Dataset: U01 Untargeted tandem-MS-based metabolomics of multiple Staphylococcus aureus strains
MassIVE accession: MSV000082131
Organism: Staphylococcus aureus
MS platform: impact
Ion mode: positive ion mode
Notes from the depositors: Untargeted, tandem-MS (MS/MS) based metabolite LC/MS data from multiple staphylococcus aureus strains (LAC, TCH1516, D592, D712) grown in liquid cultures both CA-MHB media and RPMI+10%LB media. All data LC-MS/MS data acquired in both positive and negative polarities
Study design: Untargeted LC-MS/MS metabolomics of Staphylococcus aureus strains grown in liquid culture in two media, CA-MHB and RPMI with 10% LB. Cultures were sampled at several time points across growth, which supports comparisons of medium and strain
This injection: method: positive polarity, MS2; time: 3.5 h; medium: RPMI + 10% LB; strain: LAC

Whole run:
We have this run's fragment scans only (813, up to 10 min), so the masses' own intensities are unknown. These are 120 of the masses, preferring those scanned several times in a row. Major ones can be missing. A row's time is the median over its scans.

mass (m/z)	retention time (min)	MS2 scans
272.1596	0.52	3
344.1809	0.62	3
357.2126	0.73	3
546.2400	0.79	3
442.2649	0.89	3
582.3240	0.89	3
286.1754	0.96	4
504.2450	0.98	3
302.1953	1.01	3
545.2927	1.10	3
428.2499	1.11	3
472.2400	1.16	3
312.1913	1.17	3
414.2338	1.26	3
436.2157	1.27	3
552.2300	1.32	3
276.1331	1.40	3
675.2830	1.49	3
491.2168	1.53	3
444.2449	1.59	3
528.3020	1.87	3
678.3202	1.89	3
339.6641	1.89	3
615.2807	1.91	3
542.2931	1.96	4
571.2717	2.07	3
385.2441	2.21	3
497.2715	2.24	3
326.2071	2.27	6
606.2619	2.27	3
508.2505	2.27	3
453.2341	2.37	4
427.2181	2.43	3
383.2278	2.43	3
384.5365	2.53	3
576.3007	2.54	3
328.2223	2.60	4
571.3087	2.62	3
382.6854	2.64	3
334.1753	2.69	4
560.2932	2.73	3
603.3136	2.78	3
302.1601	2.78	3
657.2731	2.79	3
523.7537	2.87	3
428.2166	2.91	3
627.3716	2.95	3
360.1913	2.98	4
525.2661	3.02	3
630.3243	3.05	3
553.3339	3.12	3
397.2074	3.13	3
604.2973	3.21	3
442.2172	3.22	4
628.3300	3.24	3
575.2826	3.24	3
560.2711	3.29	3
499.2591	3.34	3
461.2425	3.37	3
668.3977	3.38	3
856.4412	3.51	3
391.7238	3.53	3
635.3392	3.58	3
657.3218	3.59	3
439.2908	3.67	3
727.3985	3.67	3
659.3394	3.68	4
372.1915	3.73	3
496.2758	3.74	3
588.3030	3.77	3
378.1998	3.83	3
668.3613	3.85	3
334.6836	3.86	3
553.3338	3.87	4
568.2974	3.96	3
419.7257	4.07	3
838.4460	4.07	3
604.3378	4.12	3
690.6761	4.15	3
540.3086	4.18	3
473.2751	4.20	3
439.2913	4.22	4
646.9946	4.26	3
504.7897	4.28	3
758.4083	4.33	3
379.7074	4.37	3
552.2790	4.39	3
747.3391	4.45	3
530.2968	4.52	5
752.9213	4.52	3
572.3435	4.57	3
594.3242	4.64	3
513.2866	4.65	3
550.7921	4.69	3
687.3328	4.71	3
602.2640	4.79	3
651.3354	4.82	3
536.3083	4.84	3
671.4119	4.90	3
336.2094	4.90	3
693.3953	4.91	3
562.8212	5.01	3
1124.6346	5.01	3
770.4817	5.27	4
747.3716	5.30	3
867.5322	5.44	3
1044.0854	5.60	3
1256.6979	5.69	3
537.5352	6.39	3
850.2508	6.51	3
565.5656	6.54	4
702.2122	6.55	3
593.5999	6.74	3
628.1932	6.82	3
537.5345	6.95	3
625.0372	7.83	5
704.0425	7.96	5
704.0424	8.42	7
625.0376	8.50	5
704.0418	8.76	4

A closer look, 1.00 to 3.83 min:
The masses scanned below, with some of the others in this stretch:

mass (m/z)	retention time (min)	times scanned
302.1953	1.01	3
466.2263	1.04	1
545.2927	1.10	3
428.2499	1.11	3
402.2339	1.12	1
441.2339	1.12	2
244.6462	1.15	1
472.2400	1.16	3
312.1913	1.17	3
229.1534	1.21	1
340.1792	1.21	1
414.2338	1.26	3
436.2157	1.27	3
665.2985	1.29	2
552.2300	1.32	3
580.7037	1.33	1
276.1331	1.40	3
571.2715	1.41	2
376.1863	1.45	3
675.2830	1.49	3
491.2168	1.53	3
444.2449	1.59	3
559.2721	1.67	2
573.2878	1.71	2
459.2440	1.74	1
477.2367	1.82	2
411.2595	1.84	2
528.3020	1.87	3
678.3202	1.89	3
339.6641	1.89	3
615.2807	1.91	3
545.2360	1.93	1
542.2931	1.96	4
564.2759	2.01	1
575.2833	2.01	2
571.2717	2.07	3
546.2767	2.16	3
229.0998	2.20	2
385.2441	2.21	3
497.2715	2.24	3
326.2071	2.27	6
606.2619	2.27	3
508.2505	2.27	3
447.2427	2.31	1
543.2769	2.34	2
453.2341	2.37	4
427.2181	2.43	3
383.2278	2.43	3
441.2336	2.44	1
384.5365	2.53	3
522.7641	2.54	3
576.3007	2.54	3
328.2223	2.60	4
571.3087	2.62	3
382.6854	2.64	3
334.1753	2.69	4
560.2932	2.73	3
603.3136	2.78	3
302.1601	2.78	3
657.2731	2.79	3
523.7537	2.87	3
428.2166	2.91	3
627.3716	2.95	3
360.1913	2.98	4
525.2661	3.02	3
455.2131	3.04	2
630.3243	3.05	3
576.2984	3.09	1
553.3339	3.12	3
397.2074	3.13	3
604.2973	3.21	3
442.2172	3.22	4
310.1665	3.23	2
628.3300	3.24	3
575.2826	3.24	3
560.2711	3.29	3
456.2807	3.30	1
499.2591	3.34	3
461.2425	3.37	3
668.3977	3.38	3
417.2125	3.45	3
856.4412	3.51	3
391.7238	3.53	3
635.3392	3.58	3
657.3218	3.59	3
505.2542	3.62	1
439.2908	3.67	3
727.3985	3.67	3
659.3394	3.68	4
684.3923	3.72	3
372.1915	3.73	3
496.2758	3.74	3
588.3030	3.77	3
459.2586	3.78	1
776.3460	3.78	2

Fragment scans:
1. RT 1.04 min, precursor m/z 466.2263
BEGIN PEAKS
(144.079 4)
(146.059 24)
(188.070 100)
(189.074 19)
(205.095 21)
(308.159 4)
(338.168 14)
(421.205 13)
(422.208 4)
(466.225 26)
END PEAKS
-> Ion C19H33N5NaO7+, likely [M+Na]+ of C19H33N5O7; structure open. A better scan would help confirm this.
Peaks:
  466.225 C19H33N5NaO7+ precursor
  421.205 C18H30N4NaO6+ (CH3NO lost)
  205.095 C11H13N2O2+
  188.070 C11H10NO2+
  146.059 C9H8NO+

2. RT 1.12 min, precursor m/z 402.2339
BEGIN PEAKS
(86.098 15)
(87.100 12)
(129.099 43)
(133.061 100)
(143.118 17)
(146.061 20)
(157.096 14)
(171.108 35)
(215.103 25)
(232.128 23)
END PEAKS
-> Best ion formula, uncertain: C17H32N5O6+.
Peaks:
  232.128 C9H18N3O4+
  157.096 C7H13N2O2+
  133.061 C4H9N2O3+

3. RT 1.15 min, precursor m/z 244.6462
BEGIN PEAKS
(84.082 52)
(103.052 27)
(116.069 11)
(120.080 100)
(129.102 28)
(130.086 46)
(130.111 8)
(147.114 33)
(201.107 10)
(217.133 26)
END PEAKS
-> Unknown.

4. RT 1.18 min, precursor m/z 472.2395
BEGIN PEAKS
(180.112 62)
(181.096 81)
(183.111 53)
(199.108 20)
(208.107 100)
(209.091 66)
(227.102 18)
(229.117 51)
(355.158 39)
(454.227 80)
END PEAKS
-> Best ion formula, uncertain: C20H34N5O8+.
Peaks:
  454.227 C20H32N5O7+ (H2O lost)
  355.158 C15H23N4O6+
  229.117 C10H17N2O4+
  227.102 C10H15N2O4+
  209.091 C10H13N2O3+
  208.107 C10H14N3O2+
  199.108 C9H15N2O3+
  183.111 C9H15N2O2+
  181.096 C9H13N2O2+
  180.112 C9H14N3O+
Structure candidates for C20H33N5O8 [M+H]+, most likely first:
  CC(C)C(NC(=O)C(CCC(=O)O)NC(=O)C1CCCN1C(=O)C(N)CCC(N)=O)C(=O)O (in silico), p=0.13
  CC(C)C(NC(=O)C(CCC(=O)O)NC(=O)C(CCC(N)=O)NC(=O)C1CCCN1)C(=O)O (in silico), p=0.03
  other, p=0.84

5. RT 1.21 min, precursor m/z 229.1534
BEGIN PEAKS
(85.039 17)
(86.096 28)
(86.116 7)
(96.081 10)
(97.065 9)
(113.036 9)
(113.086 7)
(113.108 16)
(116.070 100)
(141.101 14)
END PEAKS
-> Best ion formula, uncertain: C11H21N2O3+. May be an in-source fragment.
Peaks:
  141.101 C7H13N2O+ (C4H8O2 lost)
  116.070 C5H10NO2+
  97.065 C6H9O+
  96.081 C6H10N+
  86.096 C5H12N+
  85.039 C3H5N2O+

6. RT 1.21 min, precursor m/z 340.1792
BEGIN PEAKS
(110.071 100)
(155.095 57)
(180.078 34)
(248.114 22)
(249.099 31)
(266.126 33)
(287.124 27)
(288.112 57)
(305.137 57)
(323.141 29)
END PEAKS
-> Likely metal adduct ion.

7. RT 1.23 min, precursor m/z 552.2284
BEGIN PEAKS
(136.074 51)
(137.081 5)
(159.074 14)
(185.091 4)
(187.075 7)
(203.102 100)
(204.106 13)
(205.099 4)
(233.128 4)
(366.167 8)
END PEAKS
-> [M+H]+ of C24H33N5O10; a weak lead is CC(NC(=O)C(N)CC(=O)O)C(=O)NC(Cc1ccc(O)cc1)C(=O)N1CCCC1C(=O)NC(CO)C(=O)O or something close to it.
Peaks:
  366.167 C22H24NO4+
  233.128 C13H17N2O2+
  203.102 C8H15N2O4+
  187.075 C12H11O2+
  185.091 C8H13N2O3+
  136.074 C8H10NO+

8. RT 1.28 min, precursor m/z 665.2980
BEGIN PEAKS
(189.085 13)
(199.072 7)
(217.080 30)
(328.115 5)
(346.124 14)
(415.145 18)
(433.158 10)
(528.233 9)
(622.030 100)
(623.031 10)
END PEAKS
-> Ion C26H45N6O14+, likely [M+H]+ of C26H44N6O14; structure open. Much of the strong signal is not assigned to this ion.

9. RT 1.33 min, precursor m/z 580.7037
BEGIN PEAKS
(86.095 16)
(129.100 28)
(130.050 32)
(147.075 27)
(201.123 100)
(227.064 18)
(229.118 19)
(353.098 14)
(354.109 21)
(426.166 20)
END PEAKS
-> Low-mass fragments fit 86.095 C5H12N+.

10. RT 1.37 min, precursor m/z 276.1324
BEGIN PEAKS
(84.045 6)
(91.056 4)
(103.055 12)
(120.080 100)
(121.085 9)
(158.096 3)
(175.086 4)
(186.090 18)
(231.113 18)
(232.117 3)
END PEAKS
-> [M+H]+ of C14H17N3O3; a weak lead is Cyclo(S-Phe-S-Gln), NC(=O)CCC1NC(=O)C(Cc2ccccc2)NC1=O or something close to it. Likely class: Carboxylic acids and derivatives.
Peaks:
  231.113 C13H15N2O2+ (CH3NO lost)
  186.090 C12H12NO+ (C2H6N2O2 lost)
  175.086 C10H11N2O+
  120.080 C8H10N+
  84.045 C4H6NO+

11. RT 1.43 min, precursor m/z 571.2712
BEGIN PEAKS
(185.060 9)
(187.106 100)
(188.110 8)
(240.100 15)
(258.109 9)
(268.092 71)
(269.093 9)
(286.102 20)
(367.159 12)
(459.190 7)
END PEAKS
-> Ion C24H39N6O10+, likely [M+H]+ of C24H38N6O10; structure open.
Peaks:
  286.102 C11H16N3O6+
  268.092 C11H14N3O5+
  240.100 C15H14NO2+
  187.106 C8H15N2O3+
  185.060 C12H9O2+

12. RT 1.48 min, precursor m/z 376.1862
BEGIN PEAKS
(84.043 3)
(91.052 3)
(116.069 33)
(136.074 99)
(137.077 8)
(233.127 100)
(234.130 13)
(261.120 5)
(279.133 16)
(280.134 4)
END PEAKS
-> [M+H]+ of C19H25N3O5; a weak lead is Pro-Tyr-Pro, O=C(NC(Cc1ccc(O)cc1)C(=O)N1CCCC1C(=O)O)C1CCCN1 or something close to it. Likely class: Polypeptides.
Peaks:
  279.133 C14H19N2O4+ (C5H7NO lost)
  261.120 C14H17N2O3+
  233.127 C13H17N2O2+
  136.074 C8H10NO+
  116.069 C5H10NO2+

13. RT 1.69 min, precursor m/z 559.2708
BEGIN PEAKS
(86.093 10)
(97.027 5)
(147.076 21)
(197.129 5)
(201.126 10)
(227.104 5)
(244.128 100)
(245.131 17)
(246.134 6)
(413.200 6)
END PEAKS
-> Ion C23H39N6O10+, likely [M+H]+ of C23H38N6O10; structure open. Likely class: Polypeptides. A better scan would help confirm this.
Peaks:
  244.128 C10H18N3O4+
  201.126 C14H17O+
  147.076 C5H11N2O3+
  97.027 C5H5O2+

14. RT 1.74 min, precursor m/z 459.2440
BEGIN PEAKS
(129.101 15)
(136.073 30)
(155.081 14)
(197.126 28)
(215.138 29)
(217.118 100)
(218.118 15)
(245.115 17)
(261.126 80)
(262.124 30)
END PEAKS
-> Ion C20H35N4O8+, likely [M+H]+ of C20H34N4O8; structure open. Likely class: Polypeptides. A better scan would help confirm this.
Peaks:
  245.115 C15H17O3+
  217.118 C9H17N2O4+
  215.138 C10H19N2O3+
  197.126 C10H17N2O2+
  155.081 C7H11N2O2+
  129.101 C6H13N2O+
Structure candidates for C20H34N4O8 [M+H]+, most likely first:
  CCC(C)C(NC(=O)C(N)CCC(=O)O)C(=O)N1CCCC1C(=O)NC(C(=O)O)C(C)O (in silico), p=0.08
  CC(C)CC(NC(=O)C(N)CCC(=O)O)C(=O)N1CCCC1C(=O)NC(C(=O)O)C(C)O (in silico), p=0.05
  other, p=0.87

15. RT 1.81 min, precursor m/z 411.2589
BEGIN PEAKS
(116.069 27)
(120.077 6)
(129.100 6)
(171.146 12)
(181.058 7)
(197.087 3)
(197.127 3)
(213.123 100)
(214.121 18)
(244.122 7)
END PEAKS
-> Likely CC(C)C(N)C(=O)NC(C(=O)N1CCCC1C(=O)N1CCCC1C(=O)O)C(C)C or a close isomer (C20H34N4O5, [M+H]+). Likely class: Polypeptides.
Peaks:
  214.121 C14H16NO+
  213.123 C10H17N2O3+
  129.100 C6H13N2O+
  116.069 C5H10NO2+

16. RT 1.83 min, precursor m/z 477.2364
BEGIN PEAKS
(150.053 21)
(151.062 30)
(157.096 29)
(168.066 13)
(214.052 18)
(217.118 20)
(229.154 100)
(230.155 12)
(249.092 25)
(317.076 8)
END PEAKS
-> Ion C20H37N4O7S+, likely [M+H]+ of C20H36N4O7S; structure open. Likely class: Polypeptides.
Peaks:
  317.076 C12H17N2O6S+
  249.092 C14H17O2S+
  229.154 C11H21N2O3+
  217.118 C9H17N2O4+
  214.052 C9H12NO3S+
  168.066 C8H10NO3+
  157.096 C7H13N2O2+
  150.053 C8H8NO2+
Structure candidates for C20H36N4O7S [M+H]+, most likely first:
  CCC(C)C(NC(=O)C1CCCN1C(=O)C(CCS(C)=O)NC(=O)C(N)C(C)O)C(=O)O (in silico), p=0.08
  CC(C)CC(NC(=O)C1CCCN1C(=O)C(CCS(C)=O)NC(=O)C(N)C(C)O)C(=O)O (in silico), p=0.03
  other, p=0.89

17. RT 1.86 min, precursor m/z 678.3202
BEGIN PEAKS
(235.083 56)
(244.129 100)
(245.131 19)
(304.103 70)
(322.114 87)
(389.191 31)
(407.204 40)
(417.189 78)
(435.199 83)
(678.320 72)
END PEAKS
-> Best ion formula, uncertain: C29H44N9O10+.

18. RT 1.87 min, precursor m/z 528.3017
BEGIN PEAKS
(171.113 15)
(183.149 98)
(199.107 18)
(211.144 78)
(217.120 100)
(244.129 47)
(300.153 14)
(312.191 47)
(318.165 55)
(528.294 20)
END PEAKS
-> Ion C24H42N5O8+, likely [M+H]+ of C24H41N5O8; structure open.
Peaks:
  528.294 C24H42N5O8+ precursor
  318.165 C13H24N3O6+
  312.191 C15H26N3O4+
  300.153 C13H22N3O5+
  217.120 C14H17O2+
  211.144 C11H19N2O2+
  199.107 C9H15N2O3+
  183.149 C10H19N2O+
  171.113 C8H15N2O2+

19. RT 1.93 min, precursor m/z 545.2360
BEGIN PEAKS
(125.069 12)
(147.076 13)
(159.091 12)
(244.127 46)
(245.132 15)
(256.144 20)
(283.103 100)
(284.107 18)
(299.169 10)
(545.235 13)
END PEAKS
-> Ion C25H33N6O8+, likely [M+H]+ of C25H32N6O8; structure open. A better scan would help confirm this.
Peaks:
  545.235 C25H33N6O8+ precursor
  256.144 C15H18N3O+
  244.127 C10H18N3O4+
  159.091 C10H11N2+
  147.076 C5H11N2O3+
  125.069 C6H9N2O+
Structure candidates for C25H32N6O8 [M+H]+, most likely first:
  NC(=O)CCC(NC(=O)C(CC(=O)O)NC(=O)C(Cc1c[nH]c2ccccc12)NC(=O)C1CCCN1)C(=O)O (in silico), p=0.18
  other, p=0.82

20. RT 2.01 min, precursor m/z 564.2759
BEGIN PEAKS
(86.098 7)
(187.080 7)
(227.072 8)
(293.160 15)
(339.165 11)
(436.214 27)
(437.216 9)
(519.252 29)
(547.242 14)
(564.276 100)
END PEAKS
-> Neutral losses: CH3NO to 519.252. Tentative formulas, best first: C24H42N3O12+, score 0.16.

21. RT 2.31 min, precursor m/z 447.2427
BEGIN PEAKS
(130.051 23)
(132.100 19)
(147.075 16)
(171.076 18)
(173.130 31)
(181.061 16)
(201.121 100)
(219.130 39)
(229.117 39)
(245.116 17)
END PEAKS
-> Ion C19H35N4O8+, likely [M+H]+ of C19H34N4O8; structure open. A better scan would help confirm this.
Peaks:
  245.116 C15H17O3+
  229.117 C10H17N2O4+
  201.121 C9H17N2O3+
  181.061 C8H9N2O3+
  173.130 C13H17+
  171.076 C7H11N2O3+
  147.075 C5H11N2O3+
  132.100 C6H14NO2+

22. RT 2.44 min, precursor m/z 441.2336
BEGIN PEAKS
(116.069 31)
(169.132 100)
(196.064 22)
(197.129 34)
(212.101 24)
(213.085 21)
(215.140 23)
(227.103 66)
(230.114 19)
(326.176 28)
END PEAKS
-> Best ion formula, uncertain: C20H33N4O7+. This spectrum alone may not be enough to confirm it.
Peaks:
  213.085 C9H13N2O4+
  212.101 C9H14N3O3+
  197.129 C10H17N2O2+
  169.132 C9H17N2O+
  116.069 C5H10NO2+

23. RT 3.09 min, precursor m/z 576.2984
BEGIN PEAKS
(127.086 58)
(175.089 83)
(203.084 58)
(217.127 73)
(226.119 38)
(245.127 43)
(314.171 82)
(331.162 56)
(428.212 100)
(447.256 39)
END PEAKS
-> Neutral losses: C5H7NO3 to 447.256.

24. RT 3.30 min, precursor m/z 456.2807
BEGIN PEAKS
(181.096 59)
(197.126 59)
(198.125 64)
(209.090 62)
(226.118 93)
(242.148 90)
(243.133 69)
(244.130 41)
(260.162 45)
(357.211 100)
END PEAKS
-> Ion C21H38N5O6+, likely [M+H]+ of C21H37N5O6; structure open.
Peaks:
  357.211 C16H29N4O5+ (C5H9NO lost)
  260.162 C16H22NO2+
  243.133 C11H19N2O4+
  242.148 C11H20N3O3+
  226.118 C10H16N3O3+
  209.090 C10H13N2O3+
  198.125 C14H16N+
  197.126 C10H17N2O2+
  181.096 C9H13N2O2+
Structure candidates for C21H37N5O6 [M+H]+, most likely first:
  CC(C)CC(NC(=O)C(CCC(N)=O)NC(=O)C1CCCN1C(=O)C(N)C(C)C)C(=O)O (in silico), p=0.15
  CCC(C)C(NC(=O)C(CCC(N)=O)NC(=O)C1CCCN1C(=O)C(N)C(C)C)C(=O)O (in silico), p=0.05
  other, p=0.80

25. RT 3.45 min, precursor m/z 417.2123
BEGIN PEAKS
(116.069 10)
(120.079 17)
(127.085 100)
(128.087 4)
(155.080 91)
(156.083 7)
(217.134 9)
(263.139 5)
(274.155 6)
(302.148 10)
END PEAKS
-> Ion C21H29N4O5+, likely [M+H]+ of C21H28N4O5; structure open.
Peaks:
  302.148 C16H20N3O3+
  217.134 C13H17N2O+
  155.080 C7H11N2O2+
  127.085 C6H11N2O+
  120.079 C8H10N+
  116.069 C5H10NO2+
Structure candidates for C21H28N4O5 [M+H]+, most likely first:
  NCC(=O)N1CCCC1C(=O)NC(Cc1ccccc1)C(=O)N1CCCC1C(=O)O (in silico), p=0.21
  other, p=0.79

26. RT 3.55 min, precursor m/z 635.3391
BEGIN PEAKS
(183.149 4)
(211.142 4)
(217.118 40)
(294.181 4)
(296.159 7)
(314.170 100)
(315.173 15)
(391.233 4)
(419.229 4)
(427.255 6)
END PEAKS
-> Ion C30H47N6O9+, likely [M+H]+ of C30H46N6O9; structure open.
Peaks:
  314.170 C14H24N3O5+
  296.159 C14H22N3O4+
  183.149 C10H19N2O+
Structure candidates for C30H46N6O9 [M+H]+, most likely first:
  CC(C)CC(NC(=O)C1CCCN1C(=O)C1CCC(=O)N1)C(=O)N1CCCC1C(=O)N1CCCC1C(=O)NC(C(=O)O)C(C)O (in silico), p=0.13
  CCC(C)C(NC(=O)C1CCCN1C(=O)C1CCC(=O)N1)C(=O)N1CCCC1C(=O)N1CCCC1C(=O)NC(C(=O)O)C(C)O (in silico), p=0.03
  other, p=0.84

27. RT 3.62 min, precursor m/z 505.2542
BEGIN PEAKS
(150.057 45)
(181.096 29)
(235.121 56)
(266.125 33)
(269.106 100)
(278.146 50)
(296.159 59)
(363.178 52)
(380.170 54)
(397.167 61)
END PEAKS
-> Unknown.

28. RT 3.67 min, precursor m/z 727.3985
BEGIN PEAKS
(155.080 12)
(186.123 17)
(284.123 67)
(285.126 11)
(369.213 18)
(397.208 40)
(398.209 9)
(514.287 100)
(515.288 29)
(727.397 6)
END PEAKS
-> Ion C32H55N8O11+, likely [M+H]+ of C32H54N8O11; structure open.
Peaks:
  727.397 C32H55N8O11+ precursor
  186.123 C8H16N3O2+
  155.080 C7H11N2O2+
Structure candidates for C32H54N8O11 [M+H]+, most likely first:
  CCC(C)C(NC(=O)C(CCC(=O)O)NC(=O)CNC(=O)C1CCCN1C(=O)C(NC(=O)C(N)CC(N)=O)C(C)C)C(=O)NC(C(=O)O)C(C)C (in silico), p=0.08
  CC(C)CC(NC(=O)C(CCC(=O)O)NC(=O)CNC(=O)C1CCCN1C(=O)C(NC(=O)C(N)CC(N)=O)C(C)C)C(=O)NC(C(=O)O)C(C)C (in silico), p=0.03
  other, p=0.89

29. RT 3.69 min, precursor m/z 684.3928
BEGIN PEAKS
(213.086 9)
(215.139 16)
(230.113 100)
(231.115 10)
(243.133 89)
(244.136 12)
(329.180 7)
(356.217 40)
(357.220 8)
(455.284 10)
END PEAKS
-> Ion C31H54N7O10+, likely [M+H]+ of C31H53N7O10; structure open.
Peaks:
  215.139 C10H19N2O3+

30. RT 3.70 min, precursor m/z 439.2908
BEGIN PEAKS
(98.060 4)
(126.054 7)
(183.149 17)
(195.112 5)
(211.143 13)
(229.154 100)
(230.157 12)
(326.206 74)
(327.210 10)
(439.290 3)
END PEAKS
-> Ion C22H39N4O5+, likely [M+H]+ of C22H38N4O5; structure open. Likely class: Polypeptides.
Peaks:
  439.290 C22H39N4O5+ precursor
  326.206 C16H28N3O4+
  229.154 C11H21N2O3+
  211.143 C11H19N2O2+
  195.112 C10H15N2O2+
  183.149 C10H19N2O+
  126.054 C6H8NO2+
Structure candidates for C22H38N4O5 [M+H]+, most likely first:
  CC(C)CC(N)C(=O)N1CCCC1C(=O)N1CCCC1C(=O)NC(CC(C)C)C(=O)O, p=0.09
  CCC(C)C(N)C(=O)N1CCCC1C(=O)N1CCCC1C(=O)NC(CC(C)C)C(=O)O (in silico), p=0.07
  CCC(C)C(NC(=O)C1CCCN1C(=O)C1CCCN1C(=O)C(N)CC(C)C)C(=O)O (in silico), p=0.04
  CCC(C)C(N)C(=O)N1CCCC1C(=O)N1CCCC1C(=O)NC(C(=O)O)C(C)CC (in silico), p=0.04
  other, p=0.76

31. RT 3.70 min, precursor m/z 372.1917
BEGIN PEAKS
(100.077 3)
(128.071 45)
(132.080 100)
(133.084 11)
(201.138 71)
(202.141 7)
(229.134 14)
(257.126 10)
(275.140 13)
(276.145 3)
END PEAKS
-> Ion C20H26N3O4+, likely [M+H]+ of C20H25N3O4; structure open. Likely class: Carboxylic acids and derivatives.
Peaks:
  257.126 C15H17N2O2+
  229.134 C14H17N2O+
  201.138 C13H17N2+
  132.080 C9H10N+
  128.071 C6H10NO2+

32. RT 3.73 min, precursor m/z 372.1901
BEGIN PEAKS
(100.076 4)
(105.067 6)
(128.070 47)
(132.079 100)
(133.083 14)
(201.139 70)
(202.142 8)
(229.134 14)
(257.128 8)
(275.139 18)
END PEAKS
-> Ion C20H26N3O4+, likely [M+H]+ of C20H25N3O4; structure open.
Peaks:
  275.139 C15H19N2O3+ (C5H7NO lost)
  257.128 C15H17N2O2+
  229.134 C14H17N2O+
  132.079 C9H10N+
  128.070 C6H10NO2+
  100.076 C5H10NO+

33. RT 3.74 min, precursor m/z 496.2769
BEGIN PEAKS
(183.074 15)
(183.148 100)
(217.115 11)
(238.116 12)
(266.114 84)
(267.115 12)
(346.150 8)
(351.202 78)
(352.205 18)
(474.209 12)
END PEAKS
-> Ion C23H38N5O7+, likely [M+H]+ of C23H37N5O7; structure open.
Peaks:
  238.116 C11H16N3O3+
  183.148 C10H19N2O+
  183.074 C8H11N2O3+
Structure candidates for C23H37N5O7 [M+H]+, most likely first:
  CCC(C)C(NC(=O)C1CCCN1C(=O)CNC(=O)C1CCC(=O)N1)C(=O)NC(C(=O)O)C(C)C (in silico), p=0.15
  CC(C)CC(NC(=O)C1CCCN1C(=O)CNC(=O)C1CCC(=O)N1)C(=O)NC(C(=O)O)C(C)C (in silico), p=0.04
  other, p=0.81

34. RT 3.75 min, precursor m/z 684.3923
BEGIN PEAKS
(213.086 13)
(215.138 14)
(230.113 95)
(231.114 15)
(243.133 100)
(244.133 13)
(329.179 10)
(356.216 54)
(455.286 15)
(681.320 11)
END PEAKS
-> Ion C31H54N7O10+, likely [M+H]+ of C31H53N7O10; structure open.
Peaks:
  215.138 C10H19N2O3+

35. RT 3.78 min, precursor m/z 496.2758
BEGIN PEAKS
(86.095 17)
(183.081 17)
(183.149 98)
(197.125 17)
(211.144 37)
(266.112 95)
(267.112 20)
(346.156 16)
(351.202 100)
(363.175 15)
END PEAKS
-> Ion C23H38N5O7+, likely [M+H]+ of C23H37N5O7; structure open.
Peaks:
  363.175 C20H27O6+
  346.156 C14H24N3O7+
  267.112 C16H15N2O2+
  266.112 C12H16N3O4+
  211.144 C11H19N2O2+
  197.125 C5H17N4O4+
  183.149 C10H19N2O+
  183.081 C13H11O+
  86.095 C5H12N+
Structure candidates for C23H37N5O7 [M+H]+, most likely first:
  CCC(C)C(NC(=O)C1CCCN1C(=O)CNC(=O)C1CCC(=O)N1)C(=O)NC(C(=O)O)C(C)C (in silico), p=0.15
  CC(C)CC(NC(=O)C1CCCN1C(=O)CNC(=O)C1CCC(=O)N1)C(=O)NC(C(=O)O)C(C)C (in silico), p=0.04
  other, p=0.81

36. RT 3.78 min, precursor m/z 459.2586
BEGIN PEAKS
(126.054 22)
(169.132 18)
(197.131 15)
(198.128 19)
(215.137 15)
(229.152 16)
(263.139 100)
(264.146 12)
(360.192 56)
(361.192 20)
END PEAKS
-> Ion C24H35N4O5+, likely [M+H]+ of C24H34N4O5; structure open. A better scan would help confirm this.
Peaks:
  361.192 C23H25N2O2+
  360.192 C19H26N3O4+ (C5H9NO lost)
  263.139 C14H19N2O3+
  229.152 C11H21N2O3+
  215.137 C10H19N2O3+
  198.128 C14H16N+
  197.131 C15H17+
  169.132 C9H17N2O+
  126.054 C6H8NO2+

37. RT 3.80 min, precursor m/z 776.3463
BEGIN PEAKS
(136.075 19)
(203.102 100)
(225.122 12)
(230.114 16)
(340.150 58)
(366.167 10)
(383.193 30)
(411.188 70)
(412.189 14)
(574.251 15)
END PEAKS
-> Ion C35H50N7O13+, likely [M+H]+ of C35H49N7O13; structure open.
Peaks:
  225.122 C11H17N2O3+
  136.075 C8H10NO+
Structure candidates for C35H49N7O13 [M+H]+, most likely first:
  CC(C)CC(NC(=O)C1CCC(=O)N1)C(=O)NC(CC(=O)O)C(=O)NC(C)C(=O)NC(Cc1ccc(O)cc1)C(=O)N1CCCC1C(=O)NC(CO)C(=O)O (in silico), p=0.10
  other, p=0.90

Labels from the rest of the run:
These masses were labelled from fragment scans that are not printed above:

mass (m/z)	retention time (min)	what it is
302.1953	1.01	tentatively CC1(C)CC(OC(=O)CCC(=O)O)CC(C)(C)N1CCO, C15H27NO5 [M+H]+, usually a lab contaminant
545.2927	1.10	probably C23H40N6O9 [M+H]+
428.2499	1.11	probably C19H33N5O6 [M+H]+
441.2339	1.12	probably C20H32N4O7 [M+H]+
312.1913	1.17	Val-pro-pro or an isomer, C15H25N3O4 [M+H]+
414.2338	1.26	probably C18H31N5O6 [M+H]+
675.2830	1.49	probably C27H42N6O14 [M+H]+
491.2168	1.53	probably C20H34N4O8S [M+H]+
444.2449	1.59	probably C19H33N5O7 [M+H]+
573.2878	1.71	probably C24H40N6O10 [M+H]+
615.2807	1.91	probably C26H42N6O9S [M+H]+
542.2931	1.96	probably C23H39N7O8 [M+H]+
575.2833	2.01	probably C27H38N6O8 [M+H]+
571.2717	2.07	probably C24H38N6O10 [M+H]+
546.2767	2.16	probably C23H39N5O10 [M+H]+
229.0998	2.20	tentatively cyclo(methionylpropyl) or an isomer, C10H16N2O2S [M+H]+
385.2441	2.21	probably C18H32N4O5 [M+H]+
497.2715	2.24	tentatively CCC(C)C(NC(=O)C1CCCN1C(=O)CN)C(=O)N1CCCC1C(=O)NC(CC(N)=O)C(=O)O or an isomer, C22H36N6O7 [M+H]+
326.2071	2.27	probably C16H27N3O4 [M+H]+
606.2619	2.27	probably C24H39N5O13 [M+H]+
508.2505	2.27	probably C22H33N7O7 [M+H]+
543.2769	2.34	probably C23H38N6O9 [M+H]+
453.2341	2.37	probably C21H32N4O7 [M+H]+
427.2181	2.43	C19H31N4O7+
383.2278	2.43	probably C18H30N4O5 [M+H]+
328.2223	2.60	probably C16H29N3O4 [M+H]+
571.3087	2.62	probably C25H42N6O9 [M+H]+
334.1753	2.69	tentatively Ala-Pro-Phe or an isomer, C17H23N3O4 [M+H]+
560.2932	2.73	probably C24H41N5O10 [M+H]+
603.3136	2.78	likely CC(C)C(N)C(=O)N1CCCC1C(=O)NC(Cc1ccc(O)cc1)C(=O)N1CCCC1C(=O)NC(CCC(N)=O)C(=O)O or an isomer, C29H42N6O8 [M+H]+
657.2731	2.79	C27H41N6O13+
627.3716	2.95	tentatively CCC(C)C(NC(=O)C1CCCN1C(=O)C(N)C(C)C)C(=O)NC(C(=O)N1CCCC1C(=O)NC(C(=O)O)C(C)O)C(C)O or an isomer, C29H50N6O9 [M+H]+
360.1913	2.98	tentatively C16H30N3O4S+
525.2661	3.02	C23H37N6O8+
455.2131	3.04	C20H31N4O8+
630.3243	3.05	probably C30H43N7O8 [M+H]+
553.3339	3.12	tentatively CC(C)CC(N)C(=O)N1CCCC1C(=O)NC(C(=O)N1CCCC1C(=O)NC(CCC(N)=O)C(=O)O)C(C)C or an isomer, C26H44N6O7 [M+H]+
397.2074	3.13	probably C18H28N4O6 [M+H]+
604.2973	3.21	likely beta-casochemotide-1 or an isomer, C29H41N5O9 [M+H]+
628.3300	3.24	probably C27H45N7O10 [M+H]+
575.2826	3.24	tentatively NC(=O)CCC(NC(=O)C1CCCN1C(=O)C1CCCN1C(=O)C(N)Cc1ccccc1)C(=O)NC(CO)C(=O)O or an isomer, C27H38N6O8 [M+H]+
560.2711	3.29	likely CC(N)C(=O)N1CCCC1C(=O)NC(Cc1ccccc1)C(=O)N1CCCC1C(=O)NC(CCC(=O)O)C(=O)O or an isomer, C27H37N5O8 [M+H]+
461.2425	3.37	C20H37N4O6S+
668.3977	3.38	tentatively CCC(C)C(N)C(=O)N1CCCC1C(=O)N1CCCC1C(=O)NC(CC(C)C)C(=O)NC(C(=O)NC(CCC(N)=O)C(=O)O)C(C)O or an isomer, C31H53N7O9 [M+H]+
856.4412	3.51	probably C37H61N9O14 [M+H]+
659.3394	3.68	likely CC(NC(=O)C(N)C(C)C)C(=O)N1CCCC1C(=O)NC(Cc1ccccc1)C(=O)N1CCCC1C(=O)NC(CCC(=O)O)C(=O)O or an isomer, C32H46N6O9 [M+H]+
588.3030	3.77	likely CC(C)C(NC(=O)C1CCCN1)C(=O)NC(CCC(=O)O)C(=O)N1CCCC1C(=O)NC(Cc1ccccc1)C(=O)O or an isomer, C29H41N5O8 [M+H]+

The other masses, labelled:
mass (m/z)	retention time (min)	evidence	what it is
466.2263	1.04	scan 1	probably C19H33N5O7 [M+Na]+
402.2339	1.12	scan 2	tentatively C17H32N5O6+
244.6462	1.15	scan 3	not assigned
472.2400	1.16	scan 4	tentatively C20H34N5O8+
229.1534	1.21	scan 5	tentatively C11H21N2O3+
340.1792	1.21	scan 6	probably a metal adduct ion
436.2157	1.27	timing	probably [M+Na]+ of the molecule that gives 414.2338 (C18H31N5O6)
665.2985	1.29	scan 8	probably C26H44N6O14 [M+H]+ (the spectrum may be mixed)
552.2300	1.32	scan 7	tentatively CC(NC(=O)C(N)CC(=O)O)C(=O)NC(Cc1ccc(O)cc1)C(=O)N1CCCC1C(=O)NC(CO)C(=O)O or an isomer, C24H33N5O10 [M+H]+
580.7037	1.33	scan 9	not assigned
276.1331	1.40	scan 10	tentatively Cyclo(S-Phe-S-Gln) or an isomer, C14H17N3O3 [M+H]+
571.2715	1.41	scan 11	probably C24H38N6O10 [M+H]+
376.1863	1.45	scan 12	tentatively Pro-Tyr-Pro or an isomer, C19H25N3O5 [M+H]+
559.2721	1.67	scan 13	probably C23H38N6O10 [M+H]+
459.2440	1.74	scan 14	probably C20H34N4O8 [M+H]+
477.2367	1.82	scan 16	probably C20H36N4O7S [M+H]+
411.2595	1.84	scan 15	likely CC(C)C(N)C(=O)NC(C(=O)N1CCCC1C(=O)N1CCCC1C(=O)O)C(C)C or an isomer, C20H34N4O5 [M+H]+
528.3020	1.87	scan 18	probably C24H41N5O8 [M+H]+
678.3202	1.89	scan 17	tentatively C29H44N9O10+
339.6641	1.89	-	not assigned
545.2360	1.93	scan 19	probably C25H32N6O8 [M+H]+
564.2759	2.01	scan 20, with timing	probably [M+Na]+ of the molecule that gives 542.2931 (C23H39N7O8)
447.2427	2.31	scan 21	probably C19H34N4O8 [M+H]+
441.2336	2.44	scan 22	tentatively C20H33N4O7+
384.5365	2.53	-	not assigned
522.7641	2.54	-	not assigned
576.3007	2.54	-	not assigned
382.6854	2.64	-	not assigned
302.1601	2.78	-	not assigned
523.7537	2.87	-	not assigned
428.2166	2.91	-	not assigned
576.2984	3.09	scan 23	not assigned
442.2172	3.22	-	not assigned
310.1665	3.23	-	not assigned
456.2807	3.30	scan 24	probably C21H37N5O6 [M+H]+
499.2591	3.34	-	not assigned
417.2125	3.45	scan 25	probably C21H28N4O5 [M+H]+
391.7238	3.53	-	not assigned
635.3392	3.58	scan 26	probably C30H46N6O9 [M+H]+
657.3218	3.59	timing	probably [M+Na]+ of the molecule that gives 635.3392 (C30H46N6O9)
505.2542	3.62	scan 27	not assigned
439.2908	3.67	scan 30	probably C22H38N4O5 [M+H]+
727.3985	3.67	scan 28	probably C32H54N8O11 [M+H]+
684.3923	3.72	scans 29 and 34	probably C31H53N7O10 [M+H]+
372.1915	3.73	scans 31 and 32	probably C20H25N3O4 [M+H]+
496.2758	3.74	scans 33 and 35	probably C23H37N5O7 [M+H]+
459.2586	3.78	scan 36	probably C24H34N4O5 [M+H]+
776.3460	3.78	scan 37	probably C35H49N7O13 [M+H]+

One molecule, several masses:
- At 1.26 min, 2 masses probably come from one molecule, C18H31N5O6: 414.2338 [M+H]+ and 436.2157 [M+Na]+.
- At 1.96 min, 2 masses probably come from one molecule, C23H39N7O8: 542.2931 [M+H]+ and 564.2759 [M+Na]+.
- At 3.58 min, 2 masses probably come from one molecule, C30H46N6O9: 635.3392 [M+H]+ and 657.3218 [M+Na]+.